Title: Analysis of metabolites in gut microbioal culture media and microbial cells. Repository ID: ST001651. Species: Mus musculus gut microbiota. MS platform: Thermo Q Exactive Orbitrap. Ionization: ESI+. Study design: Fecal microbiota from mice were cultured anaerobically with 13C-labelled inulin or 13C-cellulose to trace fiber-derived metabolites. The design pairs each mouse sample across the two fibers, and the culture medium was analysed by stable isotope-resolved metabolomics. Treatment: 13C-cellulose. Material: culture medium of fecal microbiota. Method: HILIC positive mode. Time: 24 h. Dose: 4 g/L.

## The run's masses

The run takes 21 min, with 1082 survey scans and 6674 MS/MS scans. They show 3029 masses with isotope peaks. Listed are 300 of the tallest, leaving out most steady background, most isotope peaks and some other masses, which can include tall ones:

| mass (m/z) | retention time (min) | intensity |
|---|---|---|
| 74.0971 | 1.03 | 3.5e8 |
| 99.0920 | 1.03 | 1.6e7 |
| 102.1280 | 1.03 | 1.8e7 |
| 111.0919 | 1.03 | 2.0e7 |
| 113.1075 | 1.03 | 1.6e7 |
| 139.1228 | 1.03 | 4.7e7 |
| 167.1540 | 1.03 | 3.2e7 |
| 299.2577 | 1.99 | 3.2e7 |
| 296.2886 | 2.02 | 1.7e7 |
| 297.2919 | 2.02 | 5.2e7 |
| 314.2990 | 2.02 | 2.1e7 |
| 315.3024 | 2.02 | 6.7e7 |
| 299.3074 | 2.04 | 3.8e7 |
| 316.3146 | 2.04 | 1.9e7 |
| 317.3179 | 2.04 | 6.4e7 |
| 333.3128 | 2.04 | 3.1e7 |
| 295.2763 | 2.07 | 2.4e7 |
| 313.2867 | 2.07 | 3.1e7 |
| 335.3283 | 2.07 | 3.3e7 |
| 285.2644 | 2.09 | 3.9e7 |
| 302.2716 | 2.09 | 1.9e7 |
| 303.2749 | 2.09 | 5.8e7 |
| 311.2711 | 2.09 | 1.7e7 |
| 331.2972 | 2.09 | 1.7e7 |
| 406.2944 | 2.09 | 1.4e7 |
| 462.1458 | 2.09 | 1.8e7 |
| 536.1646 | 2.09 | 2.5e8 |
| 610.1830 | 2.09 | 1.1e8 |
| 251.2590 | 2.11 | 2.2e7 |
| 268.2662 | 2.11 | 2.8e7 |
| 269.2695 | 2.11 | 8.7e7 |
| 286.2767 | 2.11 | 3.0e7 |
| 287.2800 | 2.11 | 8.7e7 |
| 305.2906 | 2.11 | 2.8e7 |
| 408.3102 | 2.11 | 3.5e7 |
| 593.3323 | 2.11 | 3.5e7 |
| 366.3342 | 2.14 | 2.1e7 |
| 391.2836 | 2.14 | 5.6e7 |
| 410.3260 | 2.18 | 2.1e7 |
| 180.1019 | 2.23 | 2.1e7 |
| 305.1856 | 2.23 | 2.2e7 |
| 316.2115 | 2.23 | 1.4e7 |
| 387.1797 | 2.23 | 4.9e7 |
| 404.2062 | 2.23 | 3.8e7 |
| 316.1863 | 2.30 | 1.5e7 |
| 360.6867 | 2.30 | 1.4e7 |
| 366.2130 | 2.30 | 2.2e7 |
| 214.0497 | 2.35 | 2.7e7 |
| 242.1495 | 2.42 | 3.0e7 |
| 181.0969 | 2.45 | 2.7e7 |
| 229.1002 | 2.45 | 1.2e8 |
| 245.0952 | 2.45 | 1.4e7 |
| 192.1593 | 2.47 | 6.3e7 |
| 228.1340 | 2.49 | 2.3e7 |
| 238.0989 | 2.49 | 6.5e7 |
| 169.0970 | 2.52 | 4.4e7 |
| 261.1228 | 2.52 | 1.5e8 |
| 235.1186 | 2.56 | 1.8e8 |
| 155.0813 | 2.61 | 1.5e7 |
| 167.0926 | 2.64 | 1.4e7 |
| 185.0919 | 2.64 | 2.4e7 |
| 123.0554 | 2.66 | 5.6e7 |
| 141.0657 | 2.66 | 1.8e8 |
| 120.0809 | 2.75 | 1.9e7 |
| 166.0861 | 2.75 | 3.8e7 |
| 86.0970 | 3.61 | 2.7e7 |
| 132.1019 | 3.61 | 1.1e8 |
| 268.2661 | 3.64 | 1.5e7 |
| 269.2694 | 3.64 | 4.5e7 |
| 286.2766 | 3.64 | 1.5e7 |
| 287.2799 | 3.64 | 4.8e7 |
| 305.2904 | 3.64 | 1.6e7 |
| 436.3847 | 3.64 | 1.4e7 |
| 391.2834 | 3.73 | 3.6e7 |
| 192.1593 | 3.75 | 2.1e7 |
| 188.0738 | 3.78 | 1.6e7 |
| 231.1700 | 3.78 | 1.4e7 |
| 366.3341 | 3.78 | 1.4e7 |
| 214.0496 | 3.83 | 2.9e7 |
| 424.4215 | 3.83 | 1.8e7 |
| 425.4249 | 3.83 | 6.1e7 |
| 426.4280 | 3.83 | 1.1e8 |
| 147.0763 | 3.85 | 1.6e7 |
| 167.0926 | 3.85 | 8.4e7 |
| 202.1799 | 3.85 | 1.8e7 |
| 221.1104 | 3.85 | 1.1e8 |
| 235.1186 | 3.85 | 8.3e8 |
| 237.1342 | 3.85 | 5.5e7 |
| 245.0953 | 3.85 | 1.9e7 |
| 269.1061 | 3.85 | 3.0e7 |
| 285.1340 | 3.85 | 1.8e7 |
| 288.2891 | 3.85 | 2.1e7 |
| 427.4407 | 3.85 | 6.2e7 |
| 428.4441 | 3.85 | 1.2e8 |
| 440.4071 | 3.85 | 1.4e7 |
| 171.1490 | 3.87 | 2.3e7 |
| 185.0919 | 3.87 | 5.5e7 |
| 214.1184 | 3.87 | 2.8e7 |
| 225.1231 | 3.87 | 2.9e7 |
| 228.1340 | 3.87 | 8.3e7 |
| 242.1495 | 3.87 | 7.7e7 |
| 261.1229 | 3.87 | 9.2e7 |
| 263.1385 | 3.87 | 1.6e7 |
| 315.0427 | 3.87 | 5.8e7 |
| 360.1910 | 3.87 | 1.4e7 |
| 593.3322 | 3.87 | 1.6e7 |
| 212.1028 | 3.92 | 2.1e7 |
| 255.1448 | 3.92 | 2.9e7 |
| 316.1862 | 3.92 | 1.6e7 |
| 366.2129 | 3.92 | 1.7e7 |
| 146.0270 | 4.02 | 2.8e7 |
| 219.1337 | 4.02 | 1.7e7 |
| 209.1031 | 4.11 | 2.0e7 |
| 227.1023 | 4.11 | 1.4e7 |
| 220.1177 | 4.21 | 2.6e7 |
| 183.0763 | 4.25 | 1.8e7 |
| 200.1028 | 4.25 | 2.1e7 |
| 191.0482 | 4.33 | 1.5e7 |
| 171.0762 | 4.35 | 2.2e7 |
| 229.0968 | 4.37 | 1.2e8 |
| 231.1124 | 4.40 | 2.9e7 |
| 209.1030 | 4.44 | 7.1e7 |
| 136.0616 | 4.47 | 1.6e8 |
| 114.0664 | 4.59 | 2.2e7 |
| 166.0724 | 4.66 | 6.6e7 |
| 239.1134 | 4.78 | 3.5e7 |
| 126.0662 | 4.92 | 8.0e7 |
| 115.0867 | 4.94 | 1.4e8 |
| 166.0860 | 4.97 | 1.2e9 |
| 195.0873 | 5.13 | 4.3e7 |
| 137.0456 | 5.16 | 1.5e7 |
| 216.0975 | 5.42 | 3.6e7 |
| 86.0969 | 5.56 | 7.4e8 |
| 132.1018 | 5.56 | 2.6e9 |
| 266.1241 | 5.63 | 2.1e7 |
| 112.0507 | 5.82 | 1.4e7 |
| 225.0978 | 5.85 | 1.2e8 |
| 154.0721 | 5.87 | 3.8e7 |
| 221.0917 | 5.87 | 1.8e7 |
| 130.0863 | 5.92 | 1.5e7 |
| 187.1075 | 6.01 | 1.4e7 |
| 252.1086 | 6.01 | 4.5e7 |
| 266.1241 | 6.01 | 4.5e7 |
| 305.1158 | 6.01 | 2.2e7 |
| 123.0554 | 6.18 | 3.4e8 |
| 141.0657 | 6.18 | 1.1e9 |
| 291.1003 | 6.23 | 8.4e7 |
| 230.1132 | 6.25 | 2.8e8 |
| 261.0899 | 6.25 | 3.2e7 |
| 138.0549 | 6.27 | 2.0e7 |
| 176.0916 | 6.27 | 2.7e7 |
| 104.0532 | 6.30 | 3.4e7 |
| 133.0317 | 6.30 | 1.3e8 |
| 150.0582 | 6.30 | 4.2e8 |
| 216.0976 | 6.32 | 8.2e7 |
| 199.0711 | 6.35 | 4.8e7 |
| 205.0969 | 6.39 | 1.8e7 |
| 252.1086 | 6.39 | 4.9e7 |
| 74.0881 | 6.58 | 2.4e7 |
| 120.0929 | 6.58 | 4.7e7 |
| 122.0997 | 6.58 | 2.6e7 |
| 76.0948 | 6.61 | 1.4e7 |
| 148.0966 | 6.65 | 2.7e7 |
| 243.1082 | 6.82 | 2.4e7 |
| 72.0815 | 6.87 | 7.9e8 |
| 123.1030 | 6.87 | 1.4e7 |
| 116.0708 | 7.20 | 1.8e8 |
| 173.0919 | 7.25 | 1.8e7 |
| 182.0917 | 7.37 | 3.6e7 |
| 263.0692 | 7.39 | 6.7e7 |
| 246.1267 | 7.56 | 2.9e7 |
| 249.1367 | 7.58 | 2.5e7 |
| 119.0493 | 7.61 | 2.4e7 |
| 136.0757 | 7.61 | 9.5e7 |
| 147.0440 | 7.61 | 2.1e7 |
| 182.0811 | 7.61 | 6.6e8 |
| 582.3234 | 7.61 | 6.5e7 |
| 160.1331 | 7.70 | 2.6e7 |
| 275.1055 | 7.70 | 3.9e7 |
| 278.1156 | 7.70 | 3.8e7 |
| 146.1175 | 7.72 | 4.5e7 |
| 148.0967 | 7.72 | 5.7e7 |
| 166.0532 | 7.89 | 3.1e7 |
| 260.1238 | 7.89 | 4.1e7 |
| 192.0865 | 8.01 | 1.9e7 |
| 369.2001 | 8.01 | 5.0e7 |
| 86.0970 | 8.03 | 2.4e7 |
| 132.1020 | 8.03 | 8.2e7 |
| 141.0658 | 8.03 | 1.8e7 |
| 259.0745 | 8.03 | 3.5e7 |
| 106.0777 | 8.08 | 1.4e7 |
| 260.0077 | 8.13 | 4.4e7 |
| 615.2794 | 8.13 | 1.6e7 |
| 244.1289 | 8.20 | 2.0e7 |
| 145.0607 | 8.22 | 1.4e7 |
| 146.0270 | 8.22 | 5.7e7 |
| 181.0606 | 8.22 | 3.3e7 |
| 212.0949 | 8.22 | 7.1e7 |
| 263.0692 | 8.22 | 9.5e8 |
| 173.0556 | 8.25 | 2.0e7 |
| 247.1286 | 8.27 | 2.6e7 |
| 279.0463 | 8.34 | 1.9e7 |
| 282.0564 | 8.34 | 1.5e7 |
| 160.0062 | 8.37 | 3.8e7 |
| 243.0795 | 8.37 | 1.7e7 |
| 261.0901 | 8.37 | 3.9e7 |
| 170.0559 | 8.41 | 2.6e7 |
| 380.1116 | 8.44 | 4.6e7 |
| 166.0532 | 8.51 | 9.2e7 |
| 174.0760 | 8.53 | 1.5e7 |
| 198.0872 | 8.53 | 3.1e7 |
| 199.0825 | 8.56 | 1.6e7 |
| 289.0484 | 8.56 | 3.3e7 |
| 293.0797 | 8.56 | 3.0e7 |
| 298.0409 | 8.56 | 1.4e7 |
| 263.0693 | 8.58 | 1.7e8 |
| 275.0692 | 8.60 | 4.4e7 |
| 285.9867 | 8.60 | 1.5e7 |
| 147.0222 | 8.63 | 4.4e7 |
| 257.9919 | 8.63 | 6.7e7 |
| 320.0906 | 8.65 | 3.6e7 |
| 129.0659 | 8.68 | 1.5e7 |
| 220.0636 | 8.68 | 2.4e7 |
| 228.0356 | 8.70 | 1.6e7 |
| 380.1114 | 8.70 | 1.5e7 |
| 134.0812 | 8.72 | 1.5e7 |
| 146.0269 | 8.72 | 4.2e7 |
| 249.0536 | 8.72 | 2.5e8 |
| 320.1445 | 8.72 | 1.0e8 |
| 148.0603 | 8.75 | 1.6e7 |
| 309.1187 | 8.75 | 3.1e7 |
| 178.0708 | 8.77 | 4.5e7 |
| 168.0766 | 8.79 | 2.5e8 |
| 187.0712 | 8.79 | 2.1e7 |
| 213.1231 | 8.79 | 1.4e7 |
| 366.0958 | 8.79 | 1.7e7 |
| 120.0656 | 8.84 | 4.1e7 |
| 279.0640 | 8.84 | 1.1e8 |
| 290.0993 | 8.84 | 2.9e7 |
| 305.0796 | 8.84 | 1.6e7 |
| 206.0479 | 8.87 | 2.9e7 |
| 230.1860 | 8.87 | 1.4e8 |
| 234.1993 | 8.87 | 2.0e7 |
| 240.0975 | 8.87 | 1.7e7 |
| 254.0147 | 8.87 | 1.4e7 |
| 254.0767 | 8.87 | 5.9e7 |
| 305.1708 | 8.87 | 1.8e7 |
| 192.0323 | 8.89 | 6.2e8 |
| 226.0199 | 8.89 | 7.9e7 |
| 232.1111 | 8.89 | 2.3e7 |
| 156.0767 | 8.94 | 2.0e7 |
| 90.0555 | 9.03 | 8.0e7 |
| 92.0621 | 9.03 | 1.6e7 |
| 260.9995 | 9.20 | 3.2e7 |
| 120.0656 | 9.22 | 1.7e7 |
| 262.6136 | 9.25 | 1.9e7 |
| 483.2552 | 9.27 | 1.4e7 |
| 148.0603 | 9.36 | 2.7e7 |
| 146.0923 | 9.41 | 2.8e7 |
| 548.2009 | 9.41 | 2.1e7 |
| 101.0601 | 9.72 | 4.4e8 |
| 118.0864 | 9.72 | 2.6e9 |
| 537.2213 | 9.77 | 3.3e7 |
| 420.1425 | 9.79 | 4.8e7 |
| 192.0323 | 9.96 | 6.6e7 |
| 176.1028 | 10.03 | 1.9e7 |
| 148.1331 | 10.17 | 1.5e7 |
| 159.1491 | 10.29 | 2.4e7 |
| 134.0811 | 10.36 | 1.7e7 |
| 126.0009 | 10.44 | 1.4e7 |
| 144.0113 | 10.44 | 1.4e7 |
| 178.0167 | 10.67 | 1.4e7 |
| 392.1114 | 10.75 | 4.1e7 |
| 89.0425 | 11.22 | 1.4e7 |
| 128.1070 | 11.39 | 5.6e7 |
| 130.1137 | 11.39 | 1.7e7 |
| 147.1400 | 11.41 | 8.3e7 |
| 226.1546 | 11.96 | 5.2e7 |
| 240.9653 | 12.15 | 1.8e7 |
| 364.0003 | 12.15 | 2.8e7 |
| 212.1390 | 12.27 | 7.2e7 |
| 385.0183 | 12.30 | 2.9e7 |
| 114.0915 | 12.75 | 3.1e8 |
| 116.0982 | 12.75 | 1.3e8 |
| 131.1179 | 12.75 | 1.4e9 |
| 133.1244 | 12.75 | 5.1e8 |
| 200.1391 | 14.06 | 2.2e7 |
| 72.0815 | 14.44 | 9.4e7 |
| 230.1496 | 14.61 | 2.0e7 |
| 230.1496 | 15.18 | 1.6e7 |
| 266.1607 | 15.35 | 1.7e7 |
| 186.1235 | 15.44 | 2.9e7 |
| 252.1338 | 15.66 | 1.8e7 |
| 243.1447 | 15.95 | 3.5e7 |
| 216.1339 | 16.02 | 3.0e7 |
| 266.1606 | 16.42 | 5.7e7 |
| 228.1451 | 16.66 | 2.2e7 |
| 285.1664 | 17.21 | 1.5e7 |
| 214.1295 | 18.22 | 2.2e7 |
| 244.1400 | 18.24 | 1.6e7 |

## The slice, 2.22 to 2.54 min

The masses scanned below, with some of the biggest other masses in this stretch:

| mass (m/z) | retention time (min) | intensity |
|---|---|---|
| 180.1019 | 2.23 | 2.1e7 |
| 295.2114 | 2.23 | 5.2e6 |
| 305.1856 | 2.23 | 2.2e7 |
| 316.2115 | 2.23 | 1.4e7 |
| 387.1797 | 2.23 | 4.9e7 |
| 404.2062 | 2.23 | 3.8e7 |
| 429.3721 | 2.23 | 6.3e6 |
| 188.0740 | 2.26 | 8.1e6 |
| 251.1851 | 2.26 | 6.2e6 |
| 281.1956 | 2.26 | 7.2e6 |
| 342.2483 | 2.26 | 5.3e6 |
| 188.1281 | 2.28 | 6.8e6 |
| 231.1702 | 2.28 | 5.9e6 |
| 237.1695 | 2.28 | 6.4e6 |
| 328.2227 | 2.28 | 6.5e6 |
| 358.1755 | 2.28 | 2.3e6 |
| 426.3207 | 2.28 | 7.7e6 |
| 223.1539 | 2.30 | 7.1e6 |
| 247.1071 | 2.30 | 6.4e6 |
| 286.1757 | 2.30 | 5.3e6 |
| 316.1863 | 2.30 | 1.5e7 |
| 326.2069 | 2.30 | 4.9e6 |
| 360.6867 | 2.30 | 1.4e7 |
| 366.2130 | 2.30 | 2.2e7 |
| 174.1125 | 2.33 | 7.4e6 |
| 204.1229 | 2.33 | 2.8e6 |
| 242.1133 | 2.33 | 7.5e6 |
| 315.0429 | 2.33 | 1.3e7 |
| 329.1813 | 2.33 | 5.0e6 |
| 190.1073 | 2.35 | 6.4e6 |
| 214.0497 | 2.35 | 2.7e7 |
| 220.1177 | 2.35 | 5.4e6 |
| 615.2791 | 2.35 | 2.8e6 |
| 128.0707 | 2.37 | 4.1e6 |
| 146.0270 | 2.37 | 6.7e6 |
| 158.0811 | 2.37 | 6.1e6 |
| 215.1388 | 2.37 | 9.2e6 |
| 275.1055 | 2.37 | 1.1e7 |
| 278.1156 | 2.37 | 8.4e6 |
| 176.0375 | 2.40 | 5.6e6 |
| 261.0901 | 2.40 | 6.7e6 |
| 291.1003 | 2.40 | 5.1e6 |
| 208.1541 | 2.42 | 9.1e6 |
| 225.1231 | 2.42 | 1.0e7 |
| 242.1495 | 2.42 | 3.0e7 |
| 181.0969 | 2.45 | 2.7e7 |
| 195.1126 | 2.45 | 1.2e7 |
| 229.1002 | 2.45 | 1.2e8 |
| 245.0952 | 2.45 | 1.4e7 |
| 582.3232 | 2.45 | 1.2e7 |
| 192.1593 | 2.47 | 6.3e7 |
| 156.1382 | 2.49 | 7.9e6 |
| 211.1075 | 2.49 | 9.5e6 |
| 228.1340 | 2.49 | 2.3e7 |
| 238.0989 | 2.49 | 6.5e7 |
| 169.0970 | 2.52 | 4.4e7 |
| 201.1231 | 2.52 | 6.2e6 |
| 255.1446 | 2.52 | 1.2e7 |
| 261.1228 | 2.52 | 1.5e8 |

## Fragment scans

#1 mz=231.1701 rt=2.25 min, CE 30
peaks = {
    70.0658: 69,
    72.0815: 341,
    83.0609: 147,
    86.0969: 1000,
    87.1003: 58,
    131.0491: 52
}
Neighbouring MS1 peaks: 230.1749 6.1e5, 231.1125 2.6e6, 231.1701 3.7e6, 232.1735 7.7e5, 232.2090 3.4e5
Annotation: Tentatively ValylIsoleucine, CCC(C)C(NC(=O)C(N)C(C)C)C(=O)O or a related isomer (C11H22N2O3, [M+H]+). Class: Carboxylic acids and derivatives.
Peak assignments: 86.0969 = C5H12N+; 83.0609 = C4H7N2+; 72.0815 = C4H10N+; 70.0658 = C4H8N+

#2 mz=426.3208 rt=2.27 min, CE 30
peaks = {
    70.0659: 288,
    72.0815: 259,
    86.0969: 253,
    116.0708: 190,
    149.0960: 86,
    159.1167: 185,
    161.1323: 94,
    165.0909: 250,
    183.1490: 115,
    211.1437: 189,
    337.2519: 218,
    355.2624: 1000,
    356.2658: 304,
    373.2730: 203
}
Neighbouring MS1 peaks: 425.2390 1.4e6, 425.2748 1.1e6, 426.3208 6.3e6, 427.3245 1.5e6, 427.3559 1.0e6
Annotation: Composition C24H44NO5+; not identified further. Class: Steroids and steroid derivatives.
Peak assignments: 373.2730 = C24H37O3+ (2 H2O + NH3 lost); 355.2624 = C24H35O2+; 337.2519 = C24H33O+; 165.0909 = C10H13O2+; 161.1323 = C12H17+; 159.1167 = C12H15+; 149.0960 = C10H13O+

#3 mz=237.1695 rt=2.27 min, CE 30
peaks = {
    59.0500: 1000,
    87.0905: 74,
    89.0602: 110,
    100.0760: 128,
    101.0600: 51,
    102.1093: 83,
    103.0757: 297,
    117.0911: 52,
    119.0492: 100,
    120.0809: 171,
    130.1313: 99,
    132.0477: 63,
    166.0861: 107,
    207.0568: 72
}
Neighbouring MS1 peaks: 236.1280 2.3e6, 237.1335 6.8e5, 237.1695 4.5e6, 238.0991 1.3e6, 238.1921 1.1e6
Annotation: Fragments with one fitting formula: 120.0809 C8H10N+, 89.0602 C4H9O2+, 59.0500 C3H7O+. Commonly read as 120.0809 (phenylalanine immonium), though other structures fit. No formula scored well. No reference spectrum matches.

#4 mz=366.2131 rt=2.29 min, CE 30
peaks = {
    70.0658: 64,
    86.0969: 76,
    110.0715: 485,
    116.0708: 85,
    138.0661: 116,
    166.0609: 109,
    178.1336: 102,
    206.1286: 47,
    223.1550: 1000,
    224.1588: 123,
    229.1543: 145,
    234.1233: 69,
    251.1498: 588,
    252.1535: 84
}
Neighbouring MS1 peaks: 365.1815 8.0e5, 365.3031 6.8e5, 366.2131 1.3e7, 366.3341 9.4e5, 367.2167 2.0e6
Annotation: Tentatively CC(C)CC(NC(=O)C(N)Cc1cnc[nH]1)C(=O)N1CCCC1C(=O)O or a related isomer (C17H27N5O4, [M+H]+). Class: Carboxylic acids and derivatives.
Peak assignments: 251.1498 = C12H19N4O2+; 234.1233 = C12H16N3O2+; 229.1543 = C11H21N2O3+; 223.1550 = C11H19N4O+; 206.1286 = C11H16N3O+; 178.1336 = C10H16N3+; 166.0609 = C7H8N3O2+; 138.0661 = C6H8N3O+; 116.0708 = C5H10NO2+; 110.0715 = C5H8N3+; 86.0969 = C5H12N+; 70.0658 = C4H8N+
Candidates for C17H27N5O4 [M+H]+, with the chance of each: 26% CC(C)CC(NC(=O)C(N)Cc1cnc[nH]1)C(=O)N1CCCC1C(=O)O; 16% CCC(C)C(NC(=O)C(N)Cc1cnc[nH]1)C(=O)N1CCCC1C(=O)O; 58% none of these

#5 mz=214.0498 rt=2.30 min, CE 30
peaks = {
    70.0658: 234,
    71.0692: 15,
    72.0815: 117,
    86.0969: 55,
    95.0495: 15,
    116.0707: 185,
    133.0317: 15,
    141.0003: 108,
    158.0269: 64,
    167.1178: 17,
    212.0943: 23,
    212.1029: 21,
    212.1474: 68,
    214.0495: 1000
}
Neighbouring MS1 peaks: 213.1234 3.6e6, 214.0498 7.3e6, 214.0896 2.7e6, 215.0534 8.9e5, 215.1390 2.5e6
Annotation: Fragments with one fitting formula: 116.0707 C5H10NO2+, 95.0495 C6H7O+, 72.0815 C4H10N+, 70.0658 C4H8N+. Commonly read as 70.0658 (proline immonium), though other structures fit. No formula scored well. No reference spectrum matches.

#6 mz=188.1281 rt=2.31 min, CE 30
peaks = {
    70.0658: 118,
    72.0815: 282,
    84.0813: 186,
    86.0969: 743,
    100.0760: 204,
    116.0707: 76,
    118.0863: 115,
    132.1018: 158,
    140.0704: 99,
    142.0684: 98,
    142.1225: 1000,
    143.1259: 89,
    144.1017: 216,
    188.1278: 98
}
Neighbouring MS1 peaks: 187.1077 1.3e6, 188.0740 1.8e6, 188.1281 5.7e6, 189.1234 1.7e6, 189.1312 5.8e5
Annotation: Ion C9H18NO3+, likely [M+H]+ of C9H17NO3; structure open. Class: Carboxylic acids and derivatives.
Peak assignments: 188.1278 = C9H18NO3+ precursor; 144.1017 = C7H14NO2+ (C2H4O lost); 142.1225 = C8H16NO+ (CH2O2 lost); 140.0704 = C7H10NO2+; 132.1018 = C6H14NO2+ (C3H4O lost); 118.0863 = C5H12NO2+ (C4H6O lost); 116.0707 = C5H10NO2+ (C4H8O lost); 100.0760 = C5H10NO+ (C4H8O2 lost); 86.0969 = C5H12N+; 84.0813 = C5H10N+; 72.0815 = C4H10N+; 70.0658 = C4H8N+
Candidates for C9H17NO3 [M+H]+, with the chance of each: 5% 4-methyl-2-(propanoylamino)pentanoic acid, CCC(=O)NC(CC(C)C)C(=O)O; 5% 4-methyl-2-(2-oxopropylamino)pentanoic acid, CC(=O)CNC(CC(C)C)C(=O)O; 4% 3-methyl-2-(propanoylamino)pentanoic acid, CCC(=O)NC(C(=O)O)C(C)CC (in silico); 86% none of these

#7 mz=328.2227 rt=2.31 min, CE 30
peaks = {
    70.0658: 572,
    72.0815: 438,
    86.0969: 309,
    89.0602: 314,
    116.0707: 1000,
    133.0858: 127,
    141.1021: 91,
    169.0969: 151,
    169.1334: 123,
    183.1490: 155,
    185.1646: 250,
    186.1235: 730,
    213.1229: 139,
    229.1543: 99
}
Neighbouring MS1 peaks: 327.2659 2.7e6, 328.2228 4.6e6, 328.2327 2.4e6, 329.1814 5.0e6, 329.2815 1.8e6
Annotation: Tentatively Leu-Val-Pro, CC(C)CC(N)C(=O)NC(C(=O)N1CCCC1C(=O)O)C(C)C or a related isomer (C16H29N3O4, [M+H]+). Class: Carboxylic acids and derivatives. The spectrum may be mixed.
Peak assignments: 229.1543 = C11H21N2O3+ (C5H9NO lost); 213.1229 = C10H17N2O3+; 186.1235 = C8H16N3O2+; 185.1646 = C10H21N2O+; 183.1490 = C10H19N2O+; 169.1334 = C9H17N2O+; 169.0969 = C8H13N2O2+; 141.1021 = C7H13N2O+; 116.0707 = C5H10NO2+; 86.0969 = C5H12N+; 72.0815 = C4H10N+; 70.0658 = C4H8N+

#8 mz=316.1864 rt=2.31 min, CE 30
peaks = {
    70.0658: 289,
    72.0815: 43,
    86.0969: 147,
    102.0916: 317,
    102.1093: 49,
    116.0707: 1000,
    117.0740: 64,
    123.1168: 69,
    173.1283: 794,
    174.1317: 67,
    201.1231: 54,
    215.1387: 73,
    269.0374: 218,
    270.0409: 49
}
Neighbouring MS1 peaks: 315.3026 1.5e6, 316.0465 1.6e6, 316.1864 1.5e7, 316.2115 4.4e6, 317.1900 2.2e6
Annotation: Ion C14H26N3O5+, likely [M+H]+ of C14H25N3O5; structure open. Class: Carboxylic acids and derivatives.
Peak assignments: 215.1387 = C10H19N2O3+; 201.1231 = C9H17N2O3+; 173.1283 = C8H17N2O2+; 123.1168 = C9H15+; 116.0707 = C5H10NO2+; 102.0916 = C5H12NO+; 86.0969 = C5H12N+; 72.0815 = C4H10N+; 70.0658 = C4H8N+
Candidates for C14H25N3O5 [M+H]+, with the chance of each: 22% Ser-Ile-Pro, CCC(C)C(NC(=O)C(N)CO)C(=O)N1CCCC1C(=O)O; 17% Ser-Leu-Pro, CC(C)CC(NC(=O)C(N)CO)C(=O)N1CCCC1C(=O)O; 61% none of these

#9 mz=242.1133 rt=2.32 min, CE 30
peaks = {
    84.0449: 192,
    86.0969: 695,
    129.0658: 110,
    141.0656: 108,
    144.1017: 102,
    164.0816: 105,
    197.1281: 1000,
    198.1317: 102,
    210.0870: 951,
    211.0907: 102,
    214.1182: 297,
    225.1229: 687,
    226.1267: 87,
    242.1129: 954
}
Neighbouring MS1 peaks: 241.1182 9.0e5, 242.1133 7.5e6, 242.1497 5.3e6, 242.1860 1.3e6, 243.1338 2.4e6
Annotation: Ion C10H16N3O4+, likely [M+H]+ of C10H15N3O4; structure open. This scan alone may not settle the call.
Peak assignments: 242.1129 = C10H16N3O4+ precursor; 214.1182 = C9H16N3O3+ (CO lost); 210.0870 = C9H12N3O3+ (CH4O lost); 164.0816 = C8H10N3O+ (C2H6O3 lost); 144.1017 = C7H14NO2+ (C3H2N2O2 lost); 141.0656 = C6H9N2O2+; 129.0658 = C5H9N2O2+; 86.0969 = C5H12N+; 84.0449 = C4H6NO+

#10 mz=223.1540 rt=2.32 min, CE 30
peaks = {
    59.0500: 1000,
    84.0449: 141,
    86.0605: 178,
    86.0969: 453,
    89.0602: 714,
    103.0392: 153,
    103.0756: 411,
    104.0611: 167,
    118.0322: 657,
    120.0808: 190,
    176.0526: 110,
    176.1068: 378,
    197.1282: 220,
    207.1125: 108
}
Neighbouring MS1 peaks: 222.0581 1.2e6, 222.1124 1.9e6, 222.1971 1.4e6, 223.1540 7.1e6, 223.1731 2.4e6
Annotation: Fragments with one fitting formula: 120.0808 C8H10N+, 89.0602 C4H9O2+, 86.0969 C5H12N+, 86.0605 C4H8NO+, 84.0449 C4H6NO+, 59.0500 C3H7O+. Commonly read as 120.0808 (phenylalanine immonium), 89.0602 (polyethylene glycol unit), 86.0969 (leucine or isoleucine immonium), though other structures fit. No formula scored well. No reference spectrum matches.

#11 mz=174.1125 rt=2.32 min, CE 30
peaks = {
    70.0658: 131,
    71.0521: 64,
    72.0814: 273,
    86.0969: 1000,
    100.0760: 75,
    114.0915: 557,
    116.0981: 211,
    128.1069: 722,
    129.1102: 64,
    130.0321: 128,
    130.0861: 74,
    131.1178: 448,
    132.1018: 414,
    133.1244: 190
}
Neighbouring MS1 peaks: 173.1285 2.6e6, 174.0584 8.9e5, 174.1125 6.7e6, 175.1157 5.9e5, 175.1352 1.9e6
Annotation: Ion C8H16NO3+, likely [M+H]+ of C8H15NO3; structure open. Class: Carboxylic acids and derivatives.
Peak assignments: 132.1018 = C6H14NO2+ (C2H2O lost); 130.0861 = C6H12NO2+ (C2H4O lost); 128.1069 = C7H14NO+ (CH2O2 lost); 114.0915 = C6H12NO+ (C2H4O2 lost); 100.0760 = C5H10NO+ (C3H6O2 lost); 86.0969 = C5H12N+ (C3H4O3 lost); 72.0814 = C4H10N+; 70.0658 = C4H8N+
Candidates for C8H15NO3 [M+H]+, with the chance of each: 25% N-acetyl-l-leucine, CC(=O)NC(CC(C)C)C(=O)O; 6% N-Acetyl-allo-isoleucine, CCC(C)C(NC(C)=O)C(=O)O; 69% none of these

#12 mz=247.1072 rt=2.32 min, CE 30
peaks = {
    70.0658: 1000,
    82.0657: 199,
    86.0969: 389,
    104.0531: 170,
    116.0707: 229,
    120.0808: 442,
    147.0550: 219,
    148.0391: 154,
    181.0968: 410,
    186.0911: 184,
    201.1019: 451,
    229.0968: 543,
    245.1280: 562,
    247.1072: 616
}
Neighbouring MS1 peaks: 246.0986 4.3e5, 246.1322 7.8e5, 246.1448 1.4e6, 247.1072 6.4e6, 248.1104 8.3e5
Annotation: Ion C13H15N2O3+, likely [M+H]+ of C13H14N2O3; structure open.
Peak assignments: 247.1072 = C13H15N2O3+ precursor; 229.0968 = C13H13N2O2+ (H2O lost); 201.1019 = C12H13N2O+ (CH2O2 lost); 186.0911 = C12H12NO+ (CH3NO2 lost); 181.0968 = C9H13N2O2+ (C4H2O lost); 148.0391 = C8H6NO2+ (C5H9NO lost); 147.0550 = C8H7N2O+; 120.0808 = C8H10N+; 116.0707 = C5H10NO2+; 82.0657 = C5H8N+; 70.0658 = C4H8N+

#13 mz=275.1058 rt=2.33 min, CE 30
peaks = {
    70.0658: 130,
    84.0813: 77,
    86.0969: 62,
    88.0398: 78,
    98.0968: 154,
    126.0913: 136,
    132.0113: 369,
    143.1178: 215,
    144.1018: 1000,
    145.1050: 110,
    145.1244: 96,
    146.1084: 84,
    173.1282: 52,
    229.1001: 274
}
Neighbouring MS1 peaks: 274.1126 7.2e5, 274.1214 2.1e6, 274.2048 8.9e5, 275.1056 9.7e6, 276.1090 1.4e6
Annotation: Ion C11H19N2O4S+, likely [M+H]+ of C11H18N2O4S; structure open. Class: Carboxylic acids and derivatives.
Peak assignments: 229.1001 = C10H17N2O2S+ (CH2O2 lost); 173.1282 = C8H17N2O2+; 144.1018 = C7H14NO2+; 143.1178 = C7H15N2O+; 132.0113 = C4H6NO2S+; 126.0913 = C7H12NO+; 98.0968 = C6H12N+; 88.0398 = C3H6NO2+; 86.0969 = C5H12N+; 84.0813 = C5H10N+; 70.0658 = C4H8N+

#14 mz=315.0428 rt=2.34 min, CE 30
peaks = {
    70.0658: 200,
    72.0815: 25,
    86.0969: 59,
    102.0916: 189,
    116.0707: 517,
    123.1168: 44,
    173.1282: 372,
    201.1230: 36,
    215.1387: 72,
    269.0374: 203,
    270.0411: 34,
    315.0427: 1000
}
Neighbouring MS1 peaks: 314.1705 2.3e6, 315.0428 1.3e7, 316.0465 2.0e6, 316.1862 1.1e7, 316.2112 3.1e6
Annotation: Mass differences fit CH2O2 to 269.0374. Fragments with one fitting formula: 86.0969 C5H12N+, 70.0658 C4H8N+. Commonly read as 70.0658 (proline immonium), though other structures fit. No formula scored well. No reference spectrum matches.

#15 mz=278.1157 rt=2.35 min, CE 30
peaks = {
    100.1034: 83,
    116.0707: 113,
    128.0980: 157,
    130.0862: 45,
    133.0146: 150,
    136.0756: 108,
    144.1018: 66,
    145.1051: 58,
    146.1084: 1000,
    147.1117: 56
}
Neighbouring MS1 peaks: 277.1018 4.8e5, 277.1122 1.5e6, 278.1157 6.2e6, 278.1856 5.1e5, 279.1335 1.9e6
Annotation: Formula candidates: C11H21NO5P+, score 0.65; C18H16NO2+, score 0.34. If right, neutral C11H20NO5P, [M+H]+. Under C11H21NO5P+: assigned product ions: 144.1018 C7H14NO2+, 136.0756 C8H10NO+, 130.0862 C6H12NO2+, 116.0707 C5H10NO2+. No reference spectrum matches.

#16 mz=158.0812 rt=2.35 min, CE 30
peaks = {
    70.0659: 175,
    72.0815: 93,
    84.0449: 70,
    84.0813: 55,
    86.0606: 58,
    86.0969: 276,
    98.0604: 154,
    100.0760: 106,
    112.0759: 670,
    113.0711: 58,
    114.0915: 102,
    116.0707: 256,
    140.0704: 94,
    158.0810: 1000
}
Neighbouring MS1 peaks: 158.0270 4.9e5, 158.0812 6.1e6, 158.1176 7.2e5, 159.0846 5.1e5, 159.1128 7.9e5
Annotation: Composition C7H12NO3+; not identified further.
Peak assignments: 158.0810 = C7H12NO3+ precursor; 140.0704 = C7H10NO2+ (H2O lost); 116.0707 = C5H10NO2+ (C2H2O lost); 114.0915 = C6H12NO+ (CO2 lost); 112.0759 = C6H10NO+ (CH2O2 lost); 100.0760 = C5H10NO+ (C2H2O2 lost); 98.0604 = C5H8NO+ (C2H4O2 lost); 86.0969 = C5H12N+ (C2O3 lost); 86.0606 = C4H8NO+ (C3H4O2 lost); 84.0813 = C5H10N+ (C2H2O3 lost); 84.0449 = C4H6NO+ (C3H6O2 lost); 72.0815 = C4H10N+ (C3H2O3 lost); 70.0659 = C4H8N+ (C3H4O3 lost)

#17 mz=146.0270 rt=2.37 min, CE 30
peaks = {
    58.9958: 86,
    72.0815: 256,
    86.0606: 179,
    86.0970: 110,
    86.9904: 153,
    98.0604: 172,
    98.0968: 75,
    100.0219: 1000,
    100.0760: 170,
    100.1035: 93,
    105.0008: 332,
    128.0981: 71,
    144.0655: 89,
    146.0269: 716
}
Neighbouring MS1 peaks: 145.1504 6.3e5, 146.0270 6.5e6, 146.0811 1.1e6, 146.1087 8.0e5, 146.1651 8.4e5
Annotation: Best ion formula, uncertain: C5H8NO2S+. This scan alone may not settle the call.
Peak assignments: 146.0269 = C5H8NO2S+ precursor; 105.0008 = C3H5O2S+ (C2H3N lost); 100.0219 = C4H6NS+ (CH2O2 lost); 98.0604 = C5H8NO+ (OS lost); 86.9904 = C3H3OS+ (C2H5NO lost); 86.0606 = C4H8NO+ (COS lost); 58.9958 = C2H3S+ (C3H5NO2 lost)

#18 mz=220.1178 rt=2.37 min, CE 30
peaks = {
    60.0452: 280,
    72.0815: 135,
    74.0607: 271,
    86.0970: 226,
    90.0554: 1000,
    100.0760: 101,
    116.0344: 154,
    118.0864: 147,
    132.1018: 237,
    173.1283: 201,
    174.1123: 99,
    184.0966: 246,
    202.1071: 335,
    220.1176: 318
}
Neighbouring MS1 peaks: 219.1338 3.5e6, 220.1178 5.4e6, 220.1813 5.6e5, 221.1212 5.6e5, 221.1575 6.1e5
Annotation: Likely pantothenic acid, CC(C)(CO)C(O)C(=O)NCCC(=O)O (C9H17NO5, [M+H]+).
Peak assignments: 220.1176 = C9H18NO5+ precursor; 202.1071 = C9H16NO4+ (H2O lost); 184.0966 = C9H14NO3+ (2 H2O lost); 174.1123 = C8H16NO3+ (CH2O2 lost); 132.1018 = C6H14NO2+ (C3H4O3 lost); 118.0864 = C5H12NO2+; 116.0344 = C4H6NO3+ (piece *C(=O)NCCC(=O)O); 100.0760 = C5H10NO+; 90.0554 = C3H8NO2+; 86.0970 = C5H12N+; 74.0607 = C3H8NO+; 72.0815 = C4H10N+; 60.0452 = C2H6NO+
Candidates for C9H17NO5 [M+H]+, with the chance of each: 77% pantothenic acid, CC(C)(CO)C(O)C(=O)NCCC(=O)O; 7% CC(C)(CO)C(O)C(=O)OCCC(N)=O; 4% 3-[(2,4-dihydroxy-4-methylpentanoyl)amino]propanoic acid, CC(C)(O)CC(O)C(=O)NCCC(=O)O; 12% none of these

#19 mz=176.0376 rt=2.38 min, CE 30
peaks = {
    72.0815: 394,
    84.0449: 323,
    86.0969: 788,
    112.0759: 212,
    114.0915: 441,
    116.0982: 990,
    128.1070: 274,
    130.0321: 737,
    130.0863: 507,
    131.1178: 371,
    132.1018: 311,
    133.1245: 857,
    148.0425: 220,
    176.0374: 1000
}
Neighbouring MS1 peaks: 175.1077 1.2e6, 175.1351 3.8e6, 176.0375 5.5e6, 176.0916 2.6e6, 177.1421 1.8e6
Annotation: Best ion formula, uncertain: C6H10NO3S+. The call may need more than this one scan. Much of the strong signal is not assigned to this ion. The spectrum may be mixed.

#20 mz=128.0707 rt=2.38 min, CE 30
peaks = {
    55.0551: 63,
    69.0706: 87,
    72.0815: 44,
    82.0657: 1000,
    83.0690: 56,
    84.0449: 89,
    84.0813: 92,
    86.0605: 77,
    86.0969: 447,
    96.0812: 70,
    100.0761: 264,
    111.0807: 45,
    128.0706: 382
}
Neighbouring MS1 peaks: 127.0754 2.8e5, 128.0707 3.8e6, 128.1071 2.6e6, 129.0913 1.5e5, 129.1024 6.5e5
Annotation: Composition C6H10NO2+; not identified further.
Peak assignments: 128.0706 = C6H10NO2+ precursor; 100.0761 = C5H10NO+ (CO lost); 86.0605 = C4H8NO+ (C2H2O lost); 84.0813 = C5H10N+ (CO2 lost); 84.0449 = C4H6NO+ (C2H4O lost); 82.0657 = C5H8N+ (CH2O2 lost); 72.0815 = C4H10N+ (C2O2 lost); 69.0706 = C5H9+ (CHNO2 lost); 55.0551 = C4H7+ (C2H3NO2 lost)

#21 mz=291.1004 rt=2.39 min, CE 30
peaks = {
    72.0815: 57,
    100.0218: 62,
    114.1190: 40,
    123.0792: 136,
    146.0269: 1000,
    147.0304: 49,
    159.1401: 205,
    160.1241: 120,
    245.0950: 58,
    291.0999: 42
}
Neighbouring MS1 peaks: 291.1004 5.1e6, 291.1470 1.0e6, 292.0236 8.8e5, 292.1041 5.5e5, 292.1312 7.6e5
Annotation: Ion C11H19N2O5S+, likely [M+H]+ of C11H18N2O5S; structure open. Class: Carboxylic acids and derivatives.
Peak assignments: 291.0999 = C11H19N2O5S+ precursor; 245.0950 = C10H17N2O3S+ (CH2O2 lost); 146.0269 = C5H8NO2S+; 100.0218 = C4H6NS+; 72.0815 = C4H10N+

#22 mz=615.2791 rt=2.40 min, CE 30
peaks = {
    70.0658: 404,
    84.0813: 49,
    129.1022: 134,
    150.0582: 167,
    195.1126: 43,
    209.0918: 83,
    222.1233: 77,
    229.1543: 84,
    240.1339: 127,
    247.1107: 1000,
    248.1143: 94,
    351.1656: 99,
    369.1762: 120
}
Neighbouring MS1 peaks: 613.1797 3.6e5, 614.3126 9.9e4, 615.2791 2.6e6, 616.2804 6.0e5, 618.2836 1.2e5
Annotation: Ion C26H43N6O9S+, likely [M+H]+ of C26H42N6O9S; structure open. Class: Polypeptides.
Peak assignments: 247.1107 = C10H19N2O3S+; 240.1339 = C11H18N3O3+; 229.1543 = C11H21N2O3+; 222.1233 = C11H16N3O2+; 209.0918 = C10H13N2O3+; 195.1126 = C10H15N2O2+; 150.0582 = C5H12NO2S+; 129.1022 = C6H13N2O+; 84.0813 = C5H10N+; 70.0658 = C4H8N+
Candidates for C26H42N6O9S [M+H]+, with the chance of each: 21% CSCCC(NC(=O)C1CCCN1C(=O)C(CCC(=O)O)NC(=O)C(CCCCN)NC(=O)C1CCC(=O)N1)C(=O)O (in silico); 79% none of these

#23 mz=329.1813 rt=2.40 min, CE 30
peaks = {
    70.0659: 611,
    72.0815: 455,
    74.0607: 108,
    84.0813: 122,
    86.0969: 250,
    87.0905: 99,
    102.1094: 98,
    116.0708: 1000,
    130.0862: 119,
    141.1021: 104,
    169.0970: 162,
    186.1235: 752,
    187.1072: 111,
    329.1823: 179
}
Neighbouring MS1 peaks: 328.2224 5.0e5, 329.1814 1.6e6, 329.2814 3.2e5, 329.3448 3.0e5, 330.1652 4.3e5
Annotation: Tentatively Asn-Val-Pro, CC(C)C(NC(=O)C(N)CC(N)=O)C(=O)N1CCCC1C(=O)O or a related isomer (C14H24N4O5, [M+H]+). Class: Carboxylic acids and derivatives.
Peak assignments: 329.1823 = C14H25N4O5+ precursor; 187.1072 = C8H15N2O3+; 186.1235 = C8H16N3O2+; 169.0970 = C8H13N2O2+; 141.1021 = C7H13N2O+; 130.0862 = C6H12NO2+; 116.0708 = C5H10NO2+; 86.0969 = C5H12N+; 84.0813 = C5H10N+; 74.0607 = C3H8NO+; 72.0815 = C4H10N+; 70.0659 = C4H8N+
Candidates for C14H24N4O5 [M+H]+, with the chance of each: 38% Asn-Val-Pro, CC(C)C(NC(=O)C(N)CC(N)=O)C(=O)N1CCCC1C(=O)O; 62% none of these

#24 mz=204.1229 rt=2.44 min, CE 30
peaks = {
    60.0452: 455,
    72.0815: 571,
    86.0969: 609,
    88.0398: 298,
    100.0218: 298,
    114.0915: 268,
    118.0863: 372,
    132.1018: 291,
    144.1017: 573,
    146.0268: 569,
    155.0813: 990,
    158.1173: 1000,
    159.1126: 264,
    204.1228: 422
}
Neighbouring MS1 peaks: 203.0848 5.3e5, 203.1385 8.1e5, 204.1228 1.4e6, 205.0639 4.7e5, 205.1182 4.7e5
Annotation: Composition C9H18NO4+; not identified further. Class: Carboxylic acids and derivatives.
Peak assignments: 204.1228 = C9H18NO4+ precursor; 158.1173 = C8H16NO2+ (CH2O2 lost); 144.1017 = C7H14NO2+ (C2H4O2 lost); 132.1018 = C6H14NO2+ (C3H4O2 lost); 118.0863 = C5H12NO2+ (C4H6O2 lost); 114.0915 = C6H12NO+ (C3H6O3 lost); 88.0398 = C3H6NO2+; 86.0969 = C5H12N+; 72.0815 = C4H10N+; 60.0452 = C2H6NO+

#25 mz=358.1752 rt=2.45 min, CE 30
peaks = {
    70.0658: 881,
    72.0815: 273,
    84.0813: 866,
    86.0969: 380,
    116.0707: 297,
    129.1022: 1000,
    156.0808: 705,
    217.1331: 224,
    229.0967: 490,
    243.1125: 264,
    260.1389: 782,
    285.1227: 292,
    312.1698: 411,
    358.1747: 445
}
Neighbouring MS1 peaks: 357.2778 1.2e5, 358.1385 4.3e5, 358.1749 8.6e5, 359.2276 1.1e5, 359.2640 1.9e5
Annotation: Mass differences fit CH2O2 to 312.1698. Formula candidates: C19H24N3O4+, score 0.89. If right, neutral C19H23N3O4, [M+H]+. Under C19H24N3O4+: assigned ions: 312.1698 C18H22N3O2+, 285.1227 C16H17N2O3+, 260.1389 C14H18N3O2+, 243.1125 C14H15N2O2+, 229.0967 C13H13N2O2+, 217.1331 C13H17N2O+, 156.0808 C11H10N+, 129.1022 C6H13N2O+, 116.0707 C5H10NO2+, 86.0969 C5H12N+, 84.0813 C5H10N+, 72.0815 C4H10N+, 70.0658 C4H8N+. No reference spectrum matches.

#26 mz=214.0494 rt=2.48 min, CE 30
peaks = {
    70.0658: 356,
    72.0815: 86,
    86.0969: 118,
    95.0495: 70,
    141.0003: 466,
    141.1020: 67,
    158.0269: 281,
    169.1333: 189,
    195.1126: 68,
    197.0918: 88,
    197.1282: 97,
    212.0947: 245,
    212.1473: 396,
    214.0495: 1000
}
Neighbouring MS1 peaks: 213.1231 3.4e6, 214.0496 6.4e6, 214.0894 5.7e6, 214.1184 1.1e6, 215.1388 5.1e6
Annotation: Fragments with one fitting formula: 95.0495 C6H7O+, 72.0815 C4H10N+, 70.0658 C4H8N+. Commonly read as 70.0658 (proline immonium), though other structures fit. No formula scored well. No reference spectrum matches. The spectrum may be mixed.

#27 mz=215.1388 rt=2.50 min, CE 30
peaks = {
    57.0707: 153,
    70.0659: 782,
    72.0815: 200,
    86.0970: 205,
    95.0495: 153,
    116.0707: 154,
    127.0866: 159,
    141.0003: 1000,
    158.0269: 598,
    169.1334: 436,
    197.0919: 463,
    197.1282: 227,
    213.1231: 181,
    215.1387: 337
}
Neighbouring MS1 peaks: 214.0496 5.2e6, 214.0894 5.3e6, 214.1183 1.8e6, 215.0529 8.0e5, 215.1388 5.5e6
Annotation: Ion C10H19N2O3+, likely [M+H]+ of C10H18N2O3; structure open.
Peak assignments: 215.1387 = C10H19N2O3+ precursor; 197.1282 = C10H17N2O2+ (H2O lost); 169.1334 = C9H17N2O+ (CH2O2 lost); 127.0866 = C6H11N2O+ (C4H8O2 lost); 116.0707 = C5H10NO2+ (C5H9NO lost); 95.0495 = C6H7O+; 86.0970 = C5H12N+; 72.0815 = C4H10N+; 70.0659 = C4H8N+; 57.0707 = C4H9+

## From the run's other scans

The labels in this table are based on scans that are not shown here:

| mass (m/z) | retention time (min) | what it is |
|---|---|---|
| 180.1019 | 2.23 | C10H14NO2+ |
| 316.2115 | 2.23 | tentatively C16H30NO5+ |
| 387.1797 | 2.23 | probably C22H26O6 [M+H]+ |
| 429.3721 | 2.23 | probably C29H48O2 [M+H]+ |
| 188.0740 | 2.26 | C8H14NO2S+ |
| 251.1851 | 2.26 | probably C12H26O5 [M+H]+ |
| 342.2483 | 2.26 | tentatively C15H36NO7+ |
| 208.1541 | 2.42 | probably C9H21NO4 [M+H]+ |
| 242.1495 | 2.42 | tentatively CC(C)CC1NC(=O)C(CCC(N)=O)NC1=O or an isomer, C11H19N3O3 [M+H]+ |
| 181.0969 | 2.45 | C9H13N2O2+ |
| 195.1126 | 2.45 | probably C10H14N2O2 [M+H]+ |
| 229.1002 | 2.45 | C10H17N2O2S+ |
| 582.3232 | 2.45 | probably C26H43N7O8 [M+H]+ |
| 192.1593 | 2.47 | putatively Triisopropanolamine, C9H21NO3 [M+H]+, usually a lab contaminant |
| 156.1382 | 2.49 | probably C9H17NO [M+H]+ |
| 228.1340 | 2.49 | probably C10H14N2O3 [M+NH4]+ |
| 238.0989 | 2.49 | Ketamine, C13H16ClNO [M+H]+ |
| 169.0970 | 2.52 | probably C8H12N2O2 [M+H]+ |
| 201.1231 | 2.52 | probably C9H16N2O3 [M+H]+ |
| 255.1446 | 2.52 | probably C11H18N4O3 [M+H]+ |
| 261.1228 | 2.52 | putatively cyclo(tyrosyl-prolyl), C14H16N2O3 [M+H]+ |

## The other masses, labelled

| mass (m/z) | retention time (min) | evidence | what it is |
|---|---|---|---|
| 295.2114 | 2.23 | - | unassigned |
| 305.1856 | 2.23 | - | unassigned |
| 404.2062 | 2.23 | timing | probably [M+NH4]+ of the molecule that gives 387.1797 (C22H26O6) |
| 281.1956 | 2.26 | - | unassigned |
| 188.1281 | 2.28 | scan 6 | probably C9H17NO3 [M+H]+ |
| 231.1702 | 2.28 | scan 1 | tentatively ValylIsoleucine or an isomer, C11H22N2O3 [M+H]+ |
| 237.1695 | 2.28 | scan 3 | unassigned |
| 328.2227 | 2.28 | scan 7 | tentatively Leu-Val-Pro or an isomer, C16H29N3O4 [M+H]+ (the spectrum may be mixed) |
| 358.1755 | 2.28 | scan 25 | unassigned |
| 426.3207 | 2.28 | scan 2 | C24H44NO5+ |
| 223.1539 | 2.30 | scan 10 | unassigned |
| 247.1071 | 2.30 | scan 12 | probably C13H14N2O3 [M+H]+ |
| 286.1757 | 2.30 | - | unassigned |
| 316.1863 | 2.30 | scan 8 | probably C14H25N3O5 [M+H]+ |
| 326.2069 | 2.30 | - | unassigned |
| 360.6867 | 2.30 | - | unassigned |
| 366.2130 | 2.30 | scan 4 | tentatively CC(C)CC(NC(=O)C(N)Cc1cnc[nH]1)C(=O)N1CCCC1C(=O)O or an isomer, C17H27N5O4 [M+H]+ |
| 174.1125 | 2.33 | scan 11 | probably C8H15NO3 [M+H]+ |
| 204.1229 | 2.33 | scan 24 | C9H18NO4+ |
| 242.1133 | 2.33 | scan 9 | probably C10H15N3O4 [M+H]+ |
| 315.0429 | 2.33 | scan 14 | unassigned |
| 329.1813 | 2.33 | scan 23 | tentatively Asn-Val-Pro or an isomer, C14H24N4O5 [M+H]+ |
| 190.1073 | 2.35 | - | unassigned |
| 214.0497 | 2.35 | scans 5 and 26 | unassigned |
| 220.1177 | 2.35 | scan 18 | likely pantothenic acid, C9H17NO5 [M+H]+ |
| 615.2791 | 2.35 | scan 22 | probably C26H42N6O9S [M+H]+ |
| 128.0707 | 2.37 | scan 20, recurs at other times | C6H10NO2+ (perhaps background, or a peak's tail) |
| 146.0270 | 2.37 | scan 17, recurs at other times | tentatively C5H8NO2S+ (perhaps background, or a peak's tail) |
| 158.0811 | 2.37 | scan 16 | C7H12NO3+ |
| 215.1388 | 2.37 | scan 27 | probably C10H18N2O3 [M+H]+ |
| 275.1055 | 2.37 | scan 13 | probably C11H18N2O4S [M+H]+ |
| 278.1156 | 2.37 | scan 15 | unassigned |
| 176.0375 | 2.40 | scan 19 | tentatively C6H10NO3S+ (the spectrum may be mixed) |
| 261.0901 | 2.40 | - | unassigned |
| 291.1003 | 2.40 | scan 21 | probably C11H18N2O5S [M+H]+ |
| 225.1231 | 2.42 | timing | probably [M+H-NH3]+ of the molecule that gives 242.1495 (tentatively CC(C)CC1NC(=O)C(CCC(N)=O)NC1=O or an isomer) |
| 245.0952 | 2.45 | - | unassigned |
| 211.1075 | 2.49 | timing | probably [M+H]+ of the molecule that gives 228.1340 (C10H14N2O3) |

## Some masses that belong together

- At 2.23 min, 2 masses probably come from one molecule, C22H26O6: 387.1797 [M+H]+ and 404.2062 [M+NH4]+.
- At 2.42 min, 2 masses probably come from one molecule, tentatively CC(C)CC1NC(=O)C(CCC(N)=O)NC1=O or an isomer (C11H19N3O3): 242.1495 [M+H]+ and 225.1231 [M+H-NH3]+.
- At 2.49 min, 2 masses probably come from one molecule, C10H14N2O3: 228.1340 [M+NH4]+ and 211.1075 [M+H]+.